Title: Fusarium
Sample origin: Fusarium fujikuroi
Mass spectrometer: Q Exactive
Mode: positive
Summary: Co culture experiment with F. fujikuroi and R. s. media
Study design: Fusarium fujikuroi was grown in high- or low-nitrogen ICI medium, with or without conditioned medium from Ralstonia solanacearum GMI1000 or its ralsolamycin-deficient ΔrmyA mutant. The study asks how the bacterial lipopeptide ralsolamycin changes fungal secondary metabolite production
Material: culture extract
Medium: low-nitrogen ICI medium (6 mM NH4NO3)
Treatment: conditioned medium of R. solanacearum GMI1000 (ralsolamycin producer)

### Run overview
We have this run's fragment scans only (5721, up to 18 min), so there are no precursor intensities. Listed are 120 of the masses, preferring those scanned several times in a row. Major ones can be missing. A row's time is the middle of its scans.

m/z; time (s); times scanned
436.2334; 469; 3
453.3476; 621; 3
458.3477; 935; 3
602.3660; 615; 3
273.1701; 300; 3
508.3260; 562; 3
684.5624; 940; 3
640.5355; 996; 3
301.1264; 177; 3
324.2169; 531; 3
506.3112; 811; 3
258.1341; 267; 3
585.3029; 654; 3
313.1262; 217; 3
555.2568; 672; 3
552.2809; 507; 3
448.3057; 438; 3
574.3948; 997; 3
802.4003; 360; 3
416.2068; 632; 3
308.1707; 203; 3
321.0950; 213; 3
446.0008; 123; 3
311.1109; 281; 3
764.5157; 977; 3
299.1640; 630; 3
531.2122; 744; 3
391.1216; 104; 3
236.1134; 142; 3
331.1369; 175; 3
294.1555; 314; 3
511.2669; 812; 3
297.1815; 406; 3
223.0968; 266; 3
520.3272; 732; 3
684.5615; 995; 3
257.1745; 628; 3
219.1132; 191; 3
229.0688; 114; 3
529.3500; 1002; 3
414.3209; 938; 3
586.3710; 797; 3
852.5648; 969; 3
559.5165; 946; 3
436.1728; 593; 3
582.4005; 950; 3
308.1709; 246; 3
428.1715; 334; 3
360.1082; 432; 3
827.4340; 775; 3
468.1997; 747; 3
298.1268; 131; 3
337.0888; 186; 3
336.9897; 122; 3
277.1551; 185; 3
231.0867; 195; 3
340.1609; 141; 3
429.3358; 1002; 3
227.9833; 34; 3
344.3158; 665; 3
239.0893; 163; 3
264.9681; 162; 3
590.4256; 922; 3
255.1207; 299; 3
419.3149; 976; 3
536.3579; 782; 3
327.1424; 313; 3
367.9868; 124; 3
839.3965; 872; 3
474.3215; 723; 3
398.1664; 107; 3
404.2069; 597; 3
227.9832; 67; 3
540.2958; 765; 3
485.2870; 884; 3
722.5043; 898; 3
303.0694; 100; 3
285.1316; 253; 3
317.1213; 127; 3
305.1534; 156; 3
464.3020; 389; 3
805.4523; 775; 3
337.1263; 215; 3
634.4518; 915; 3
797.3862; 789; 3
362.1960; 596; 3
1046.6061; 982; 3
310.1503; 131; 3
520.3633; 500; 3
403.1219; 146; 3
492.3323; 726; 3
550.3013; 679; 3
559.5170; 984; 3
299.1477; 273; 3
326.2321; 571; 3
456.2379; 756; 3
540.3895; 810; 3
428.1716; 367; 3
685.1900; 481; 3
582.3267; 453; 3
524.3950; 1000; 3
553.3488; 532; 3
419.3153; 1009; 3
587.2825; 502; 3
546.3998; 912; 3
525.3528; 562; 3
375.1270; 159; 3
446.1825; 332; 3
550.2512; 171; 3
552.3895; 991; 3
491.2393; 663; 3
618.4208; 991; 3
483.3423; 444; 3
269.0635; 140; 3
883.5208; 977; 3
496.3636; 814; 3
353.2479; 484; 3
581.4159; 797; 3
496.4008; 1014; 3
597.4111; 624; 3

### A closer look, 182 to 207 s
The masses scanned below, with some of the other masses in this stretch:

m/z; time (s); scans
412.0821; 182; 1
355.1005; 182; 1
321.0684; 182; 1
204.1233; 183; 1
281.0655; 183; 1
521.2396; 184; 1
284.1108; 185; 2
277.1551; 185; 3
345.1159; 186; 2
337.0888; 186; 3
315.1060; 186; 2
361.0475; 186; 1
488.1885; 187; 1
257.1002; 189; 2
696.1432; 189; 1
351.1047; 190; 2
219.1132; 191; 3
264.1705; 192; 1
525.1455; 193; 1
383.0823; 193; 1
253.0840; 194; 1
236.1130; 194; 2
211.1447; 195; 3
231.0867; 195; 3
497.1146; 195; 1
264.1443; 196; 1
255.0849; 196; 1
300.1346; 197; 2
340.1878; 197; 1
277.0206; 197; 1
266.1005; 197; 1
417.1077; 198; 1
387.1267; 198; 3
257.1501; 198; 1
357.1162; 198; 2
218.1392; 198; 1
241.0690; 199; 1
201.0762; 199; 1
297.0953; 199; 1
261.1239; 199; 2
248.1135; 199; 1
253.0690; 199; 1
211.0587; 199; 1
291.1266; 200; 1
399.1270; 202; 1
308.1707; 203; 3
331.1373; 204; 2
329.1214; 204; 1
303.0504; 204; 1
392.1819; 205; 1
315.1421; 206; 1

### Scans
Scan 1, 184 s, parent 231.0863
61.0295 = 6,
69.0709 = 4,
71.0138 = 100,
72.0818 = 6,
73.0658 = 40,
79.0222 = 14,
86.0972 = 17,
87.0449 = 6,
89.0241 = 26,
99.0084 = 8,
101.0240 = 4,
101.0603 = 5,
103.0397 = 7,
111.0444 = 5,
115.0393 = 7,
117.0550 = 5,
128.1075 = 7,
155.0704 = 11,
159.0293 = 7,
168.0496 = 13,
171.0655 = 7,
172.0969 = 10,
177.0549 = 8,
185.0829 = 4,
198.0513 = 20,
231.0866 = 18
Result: Fragments with one fitting formula: 117.0550 C5H9O3+, 115.0393 C5H7O3+, 103.0397 C4H7O3+, 101.0603 C5H9O2+, 99.0084 C4H3O3+, 89.0241 C3H5O3+, 87.0449 C4H7O2+, 73.0658 C4H9O+, 71.0138 C3H3O2+. No confident formula. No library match.

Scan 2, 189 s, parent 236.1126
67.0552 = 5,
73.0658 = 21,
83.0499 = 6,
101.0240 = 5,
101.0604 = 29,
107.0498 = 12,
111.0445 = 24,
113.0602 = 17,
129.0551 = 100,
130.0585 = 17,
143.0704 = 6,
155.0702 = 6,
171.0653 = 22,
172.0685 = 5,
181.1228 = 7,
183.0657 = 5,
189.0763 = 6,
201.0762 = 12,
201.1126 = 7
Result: Likely formula C9H14O6 ([M+NH4]+, ion C9H18NO6+). Estimated probability 0.94.
Fragment ions: 67.0552 C5H7+; 73.0658 C4H9O+; 83.0499 C5H7O+; 101.0240 C4H5O3+; 101.0604 C5H9O2+; 107.0498 C7H7O+; 111.0445 C6H7O2+; 113.0602 C6H9O2+; 129.0551 C6H9O3+; 143.0704 C7H11O3+; 155.0702 C8H11O3+; 171.0653 C8H11O4+; 183.0657 C9H11O4+; 189.0763 C8H13O5+; 201.0762 C9H13O5+

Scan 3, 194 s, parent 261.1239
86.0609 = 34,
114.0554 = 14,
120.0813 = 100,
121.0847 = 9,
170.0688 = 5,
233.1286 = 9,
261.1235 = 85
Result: Ion formula C14H17N2O3+; adduct and structure open. Estimated probability 1.00. Class: Carboxylic acids and derivatives.
Fragment ions: 86.0609 C4H8NO+; 114.0554 C5H8NO2+; 120.0813 C8H10N+; 233.1286 C13H17N2O2+; 261.1235 precursor

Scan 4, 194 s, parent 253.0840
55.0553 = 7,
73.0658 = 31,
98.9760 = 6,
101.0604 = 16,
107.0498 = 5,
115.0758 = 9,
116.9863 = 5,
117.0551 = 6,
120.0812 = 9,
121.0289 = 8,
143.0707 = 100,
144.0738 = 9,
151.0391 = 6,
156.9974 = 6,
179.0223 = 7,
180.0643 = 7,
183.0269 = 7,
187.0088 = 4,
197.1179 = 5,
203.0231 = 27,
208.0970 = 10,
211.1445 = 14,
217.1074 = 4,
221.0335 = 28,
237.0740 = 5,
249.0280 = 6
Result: Fragments with one fitting formula: 143.0707 C7H11O3+, 120.0812 C8H10N+, 117.0551 C5H9O3+, 115.0758 C6H11O2+, 101.0604 C5H9O2+. No confident formula. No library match.

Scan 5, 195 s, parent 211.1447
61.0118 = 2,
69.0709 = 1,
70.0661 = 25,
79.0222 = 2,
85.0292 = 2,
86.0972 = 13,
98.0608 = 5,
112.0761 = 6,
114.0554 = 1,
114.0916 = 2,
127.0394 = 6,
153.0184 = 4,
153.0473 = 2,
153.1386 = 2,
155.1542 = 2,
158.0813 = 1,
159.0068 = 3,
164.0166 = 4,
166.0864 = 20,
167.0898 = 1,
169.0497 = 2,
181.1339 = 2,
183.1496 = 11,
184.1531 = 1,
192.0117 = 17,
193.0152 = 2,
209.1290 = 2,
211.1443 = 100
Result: Ion formula C11H19N2O2+; adduct and structure open. Estimated probability 0.98. Class: Carboxylic acids and derivatives.
Possible structures for C11H18N2O2 [M+H]+ (probability): 0.34 Cyclo(proline-leucine), CC(C)CC1NC(=O)C2CCCN2C1=O; 0.66 none of these
Fragment ions: 69.0709 C5H9+; 70.0661 C4H8N+; 85.0292 C4H5O2+; 86.0972 C5H12N+; 98.0608 C5H8NO+; 112.0761 C6H10NO+; 114.0554 C5H8NO2+; 114.0916 C6H12NO+; 153.1386 C9H17N2+; 155.1542 C9H19N2+; 166.0864 C9H12NO2+; 181.1339 C10H17N2O+; 183.1496 C10H19N2O+; 211.1443 precursor

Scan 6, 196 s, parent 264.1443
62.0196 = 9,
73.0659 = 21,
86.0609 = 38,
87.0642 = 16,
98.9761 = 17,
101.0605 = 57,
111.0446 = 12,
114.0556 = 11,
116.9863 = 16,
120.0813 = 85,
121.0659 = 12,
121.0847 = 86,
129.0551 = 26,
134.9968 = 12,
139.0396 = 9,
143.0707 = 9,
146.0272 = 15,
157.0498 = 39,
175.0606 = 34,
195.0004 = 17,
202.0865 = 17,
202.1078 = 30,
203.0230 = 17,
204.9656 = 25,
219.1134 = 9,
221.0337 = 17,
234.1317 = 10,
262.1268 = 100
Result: Tentative composition C11H22NO6+. This ion alone may not settle the call.

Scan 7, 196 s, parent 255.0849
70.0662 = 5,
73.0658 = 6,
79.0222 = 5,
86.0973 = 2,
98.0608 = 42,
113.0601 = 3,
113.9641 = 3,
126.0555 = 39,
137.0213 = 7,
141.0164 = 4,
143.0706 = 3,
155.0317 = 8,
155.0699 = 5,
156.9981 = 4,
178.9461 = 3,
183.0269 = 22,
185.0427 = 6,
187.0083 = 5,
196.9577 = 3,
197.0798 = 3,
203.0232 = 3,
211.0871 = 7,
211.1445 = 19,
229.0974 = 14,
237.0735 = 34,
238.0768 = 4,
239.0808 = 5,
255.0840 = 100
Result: Fragments with one fitting formula: 143.0706 C7H11O3+, 126.0555 C6H8NO2+, 113.0601 C6H9O2+, 98.0608 C5H8NO+. No confident formula. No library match.

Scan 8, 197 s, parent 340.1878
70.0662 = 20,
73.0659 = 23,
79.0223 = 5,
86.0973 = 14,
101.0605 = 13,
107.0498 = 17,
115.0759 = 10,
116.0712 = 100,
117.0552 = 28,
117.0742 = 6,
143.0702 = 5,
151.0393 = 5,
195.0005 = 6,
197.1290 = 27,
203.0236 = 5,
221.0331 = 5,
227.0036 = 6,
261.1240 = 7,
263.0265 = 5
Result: Fragments with one fitting formula: 117.0552 C5H9O3+, 116.0712 C5H10NO2+, 115.0759 C6H11O2+, 107.0498 C7H7O+, 101.0605 C5H9O2+, 86.0973 C5H12N+. No confident formula. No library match.

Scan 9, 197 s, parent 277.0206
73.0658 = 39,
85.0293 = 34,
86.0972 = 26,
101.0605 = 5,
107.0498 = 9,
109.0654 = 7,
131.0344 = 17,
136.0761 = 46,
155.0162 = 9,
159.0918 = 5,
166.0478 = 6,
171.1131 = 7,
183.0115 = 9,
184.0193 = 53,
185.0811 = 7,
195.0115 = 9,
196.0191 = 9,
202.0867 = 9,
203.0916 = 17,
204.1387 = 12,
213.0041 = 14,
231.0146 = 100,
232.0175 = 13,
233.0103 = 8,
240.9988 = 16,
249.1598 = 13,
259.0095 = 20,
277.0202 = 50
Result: Fragments with one fitting formula: 85.0293 C4H5O2+. No confident formula. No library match.

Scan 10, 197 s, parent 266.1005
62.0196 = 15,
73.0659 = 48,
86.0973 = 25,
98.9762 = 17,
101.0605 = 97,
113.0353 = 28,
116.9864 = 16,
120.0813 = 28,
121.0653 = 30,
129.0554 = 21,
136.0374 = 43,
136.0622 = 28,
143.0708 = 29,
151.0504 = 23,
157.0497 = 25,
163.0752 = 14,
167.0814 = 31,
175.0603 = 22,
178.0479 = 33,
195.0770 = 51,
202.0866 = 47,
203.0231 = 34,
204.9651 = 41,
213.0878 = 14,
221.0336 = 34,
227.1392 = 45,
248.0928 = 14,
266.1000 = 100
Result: Fragments with one fitting formula: 143.0708 C7H11O3+, 136.0622 C5H6N5+, 129.0554 C6H9O3+, 121.0653 C8H9O+, 120.0813 C8H10N+, 101.0605 C5H9O2+, 86.0973 C5H12N+. Possible markers: 136.0622 (protonated adenine), 120.0813 (phenylalanine immonium), 86.0973 (leucine or isoleucine immonium). No confident formula. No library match.

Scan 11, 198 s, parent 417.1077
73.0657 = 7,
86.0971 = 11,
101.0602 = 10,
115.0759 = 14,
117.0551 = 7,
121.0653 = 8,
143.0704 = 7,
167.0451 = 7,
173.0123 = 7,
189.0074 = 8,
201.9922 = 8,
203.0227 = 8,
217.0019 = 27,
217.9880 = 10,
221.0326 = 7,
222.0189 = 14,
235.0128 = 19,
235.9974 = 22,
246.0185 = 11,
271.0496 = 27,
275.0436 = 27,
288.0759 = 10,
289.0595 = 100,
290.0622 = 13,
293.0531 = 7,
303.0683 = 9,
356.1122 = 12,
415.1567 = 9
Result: Neutral losses: C6H10O4 to 271.0496. Fragments with one fitting formula: 121.0653 C8H9O+, 117.0551 C5H9O3+, 115.0759 C6H11O2+, 101.0602 C5H9O2+, 86.0971 C5H12N+, 73.0657 C4H9O+. Candidate ion formulas, none certain: C15H21N4O8S+, score 0.11. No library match.

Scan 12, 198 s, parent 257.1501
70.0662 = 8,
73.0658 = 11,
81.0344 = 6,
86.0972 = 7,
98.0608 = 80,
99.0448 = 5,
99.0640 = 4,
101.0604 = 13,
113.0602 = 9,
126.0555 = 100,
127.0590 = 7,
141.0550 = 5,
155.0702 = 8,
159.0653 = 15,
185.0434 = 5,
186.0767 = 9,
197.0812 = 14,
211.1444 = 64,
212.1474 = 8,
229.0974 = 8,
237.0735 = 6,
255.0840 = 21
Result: Likely formula C12H20N2O4 ([M+H]+, ion C12H21N2O4+). Estimated probability 0.85. Class: Carboxylic acids and derivatives.
Possible structures for C12H20N2O4 [M+H]+ (probability): 0.16 CCC(C)C(NC(=O)CN1CCCC1=O)C(=O)O; 0.12 CCC(C)C(NC(=O)C1CCCN1C=O)C(=O)O (in silico); 0.72 none of these
Fragment ions: 70.0662 C4H8N+; 73.0658 C4H9O+; 81.0344 C5H5O+; 86.0972 C5H12N+; 98.0608 C5H8NO+; 99.0448 C5H7O2+; 101.0604 C5H9O2+; 113.0602 C6H9O2+; 126.0555 C6H8NO2+; 141.0550 C7H9O3+; 155.0702 C8H11O3+; 159.0653 C7H11O4+; 186.0767 C8H12NO4+; 197.0812 C10H13O4+; 211.1444 C11H19N2O2+

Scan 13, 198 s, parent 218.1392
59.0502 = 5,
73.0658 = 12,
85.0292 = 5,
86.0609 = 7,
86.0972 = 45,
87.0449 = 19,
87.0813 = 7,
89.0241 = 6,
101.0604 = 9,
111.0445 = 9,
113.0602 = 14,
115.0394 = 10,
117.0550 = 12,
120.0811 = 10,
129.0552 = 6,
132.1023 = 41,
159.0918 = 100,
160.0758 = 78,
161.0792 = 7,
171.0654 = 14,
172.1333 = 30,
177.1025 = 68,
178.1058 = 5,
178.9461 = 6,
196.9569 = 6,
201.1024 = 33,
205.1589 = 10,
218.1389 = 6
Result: Tentative composition C10H20NO4+. Much of the strong signal is not assigned to this ion.

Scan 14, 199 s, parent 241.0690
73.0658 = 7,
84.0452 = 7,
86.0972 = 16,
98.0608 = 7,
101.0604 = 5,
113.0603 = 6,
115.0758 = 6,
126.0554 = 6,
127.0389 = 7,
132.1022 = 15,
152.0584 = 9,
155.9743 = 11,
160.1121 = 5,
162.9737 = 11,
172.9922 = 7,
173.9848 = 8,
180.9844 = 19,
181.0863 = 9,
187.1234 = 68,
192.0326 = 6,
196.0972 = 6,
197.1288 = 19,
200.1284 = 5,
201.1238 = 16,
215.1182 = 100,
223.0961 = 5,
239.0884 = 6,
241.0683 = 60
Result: Elutes with scan 2, and together they fit one molecule, C9H14O6, as [M+NH4]+ there and [M+Na]+ here. Going by this scan only: Fragments with one fitting formula: 115.0758 C6H11O2+, 113.0603 C6H9O2+, 101.0604 C5H9O2+, 98.0608 C5H8NO+, 84.0452 C4H6NO+. No confident formula. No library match.

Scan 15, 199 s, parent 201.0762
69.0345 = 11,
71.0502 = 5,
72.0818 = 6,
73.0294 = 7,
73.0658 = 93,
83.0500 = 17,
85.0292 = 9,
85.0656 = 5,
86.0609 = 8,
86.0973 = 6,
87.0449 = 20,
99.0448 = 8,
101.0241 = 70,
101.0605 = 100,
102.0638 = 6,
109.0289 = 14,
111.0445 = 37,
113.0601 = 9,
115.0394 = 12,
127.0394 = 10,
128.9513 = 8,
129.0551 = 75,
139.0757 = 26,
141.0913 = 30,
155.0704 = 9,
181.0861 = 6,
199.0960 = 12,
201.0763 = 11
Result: Comes out with scan 2, and the two masses fit one molecule, C9H14O6, as [M+NH4]+ there and [M+H-H2O]+ here. That would make the ion C9H13O5+.
Fragment ions: 69.0345 C4H5O+; 71.0502 C4H7O+; 73.0294 C3H5O2+; 73.0658 C4H9O+; 83.0500 C5H7O+; 85.0292 C4H5O2+; 85.0656 C5H9O+; 87.0449 C4H7O2+; 99.0448 C5H7O2+; 101.0241 C4H5O3+; 101.0605 C5H9O2+; 109.0289 C6H5O2+; 111.0445 C6H7O2+; 113.0601 C6H9O2+; 115.0394 C5H7O3+; 127.0394 C6H7O3+; 129.0551 C6H9O3+; 139.0757 C8H11O2+; 155.0704 C8H11O3+; 201.0763 precursor

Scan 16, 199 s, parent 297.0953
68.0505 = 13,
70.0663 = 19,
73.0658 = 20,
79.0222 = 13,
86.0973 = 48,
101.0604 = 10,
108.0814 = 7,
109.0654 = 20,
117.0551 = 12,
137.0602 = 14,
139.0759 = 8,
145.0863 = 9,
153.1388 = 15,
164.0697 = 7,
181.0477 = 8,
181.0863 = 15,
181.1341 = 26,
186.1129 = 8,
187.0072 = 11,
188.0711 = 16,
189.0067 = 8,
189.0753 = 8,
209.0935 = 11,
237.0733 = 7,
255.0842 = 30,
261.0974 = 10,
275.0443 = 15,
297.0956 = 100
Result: Fragments with one fitting formula: 145.0863 C7H13O3+, 117.0551 C5H9O3+, 109.0654 C7H9O+, 108.0814 C7H10N+, 101.0604 C5H9O2+, 86.0973 C5H12N+. Possible markers: 86.0973 (leucine or isoleucine immonium). No confident formula. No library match.

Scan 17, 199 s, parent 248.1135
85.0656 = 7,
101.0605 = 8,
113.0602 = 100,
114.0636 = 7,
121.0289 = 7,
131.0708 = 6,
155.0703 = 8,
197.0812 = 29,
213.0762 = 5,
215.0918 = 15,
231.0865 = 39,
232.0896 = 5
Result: Tentative composition C10H18NO6+. This scan alone may not settle the call. Estimated probability 0.51.
Fragment ions: 85.0656 C5H9O+; 101.0605 C5H9O2+; 113.0602 C6H9O2+; 121.0289 C7H5O2+; 131.0708 C6H11O3+; 155.0703 C8H11O3+; 213.0762 C10H13O5+; 231.0865 C10H15O6+

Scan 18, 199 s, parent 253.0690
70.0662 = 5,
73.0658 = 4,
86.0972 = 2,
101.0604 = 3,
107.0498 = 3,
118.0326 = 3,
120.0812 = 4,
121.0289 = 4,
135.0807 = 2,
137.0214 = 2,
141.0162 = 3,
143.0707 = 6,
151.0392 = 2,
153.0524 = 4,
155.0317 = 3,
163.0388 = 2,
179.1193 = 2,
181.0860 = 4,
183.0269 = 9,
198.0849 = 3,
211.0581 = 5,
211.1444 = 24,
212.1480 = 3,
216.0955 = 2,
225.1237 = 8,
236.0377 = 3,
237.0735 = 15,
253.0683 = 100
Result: Neutral losses: C2H2O to 211.0581. Fragments with one fitting formula: 143.0707 C7H11O3+, 135.0807 C9H11O+, 107.0498 C7H7O+, 101.0604 C5H9O2+. No confident formula. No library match.

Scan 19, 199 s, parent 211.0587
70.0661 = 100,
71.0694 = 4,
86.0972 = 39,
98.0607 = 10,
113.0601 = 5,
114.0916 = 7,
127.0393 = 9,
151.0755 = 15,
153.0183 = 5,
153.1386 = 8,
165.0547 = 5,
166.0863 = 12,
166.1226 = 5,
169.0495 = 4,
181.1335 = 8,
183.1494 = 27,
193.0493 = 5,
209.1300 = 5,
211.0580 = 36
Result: Fragments with one fitting formula: 127.0393 C6H7O3+, 113.0601 C6H9O2+. No confident formula. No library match.

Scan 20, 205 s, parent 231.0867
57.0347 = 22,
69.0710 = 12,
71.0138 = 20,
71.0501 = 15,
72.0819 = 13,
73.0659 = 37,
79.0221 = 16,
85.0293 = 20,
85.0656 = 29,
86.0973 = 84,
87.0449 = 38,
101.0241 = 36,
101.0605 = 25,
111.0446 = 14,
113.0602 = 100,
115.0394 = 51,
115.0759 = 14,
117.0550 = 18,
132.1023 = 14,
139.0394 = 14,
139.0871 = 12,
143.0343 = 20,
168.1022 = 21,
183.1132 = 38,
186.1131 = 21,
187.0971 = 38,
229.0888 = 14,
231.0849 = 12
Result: Neutral losses: CO2 to 187.0971, C6H10O4 to 85.0293. Fragments with one fitting formula: 139.0871 C7H11N2O+, 139.0394 C7H7O3+, 117.0550 C5H9O3+, 115.0759 C6H11O2+, 115.0394 C5H7O3+, 113.0602 C6H9O2+, 111.0446 C6H7O2+, 101.0605 C5H9O2+, 101.0241 C4H5O3+, 87.0449 C4H7O2+, 85.0656 C5H9O+, 85.0293 C4H5O2+, 71.0501 C4H7O+. No confident formula. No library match.

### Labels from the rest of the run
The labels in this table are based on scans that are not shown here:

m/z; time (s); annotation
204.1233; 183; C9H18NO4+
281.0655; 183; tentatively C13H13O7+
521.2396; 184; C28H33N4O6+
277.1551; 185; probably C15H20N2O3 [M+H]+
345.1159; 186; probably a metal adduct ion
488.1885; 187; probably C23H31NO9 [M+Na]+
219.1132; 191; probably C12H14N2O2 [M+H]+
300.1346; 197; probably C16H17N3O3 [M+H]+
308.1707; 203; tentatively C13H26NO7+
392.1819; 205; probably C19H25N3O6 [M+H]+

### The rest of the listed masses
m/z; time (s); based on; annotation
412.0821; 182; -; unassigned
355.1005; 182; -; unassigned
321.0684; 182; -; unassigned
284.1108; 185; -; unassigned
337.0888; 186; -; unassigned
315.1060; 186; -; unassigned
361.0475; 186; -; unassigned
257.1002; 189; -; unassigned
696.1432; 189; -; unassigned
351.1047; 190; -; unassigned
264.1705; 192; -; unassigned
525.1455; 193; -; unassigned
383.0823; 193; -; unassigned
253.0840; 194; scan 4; unassigned
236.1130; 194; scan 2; probably C9H14O6 [M+NH4]+
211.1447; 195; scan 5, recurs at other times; C11H19N2O2+ (perhaps background, or a peak's tail)
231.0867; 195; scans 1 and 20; unassigned
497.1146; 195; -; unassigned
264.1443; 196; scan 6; tentatively C11H22NO6+
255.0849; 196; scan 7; unassigned
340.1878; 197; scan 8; unassigned
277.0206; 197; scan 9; unassigned
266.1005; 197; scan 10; unassigned
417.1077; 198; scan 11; unassigned
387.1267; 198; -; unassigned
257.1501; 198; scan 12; probably C12H20N2O4 [M+H]+
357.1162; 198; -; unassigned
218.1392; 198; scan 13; tentatively C10H20NO4+ (the spectrum may be mixed)
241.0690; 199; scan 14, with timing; probably [M+Na]+ of the molecule that gives 236.1130 (C9H14O6)
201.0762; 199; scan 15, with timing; probably [M+H-H2O]+ of the molecule that gives 236.1130 (C9H14O6)
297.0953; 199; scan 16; unassigned
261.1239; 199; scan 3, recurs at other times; C14H17N2O3+ (perhaps background, or a peak's tail)
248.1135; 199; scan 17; tentatively C10H18NO6+
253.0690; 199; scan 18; unassigned
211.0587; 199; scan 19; unassigned
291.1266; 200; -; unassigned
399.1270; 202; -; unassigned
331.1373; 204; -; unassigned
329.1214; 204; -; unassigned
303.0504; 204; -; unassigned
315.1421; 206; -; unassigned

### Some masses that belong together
- At 194 s, 3 masses probably come from one molecule, C9H14O6: 236.1130 [M+NH4]+, 241.0690 [M+Na]+ and 201.0762 [M+H-H2O]+.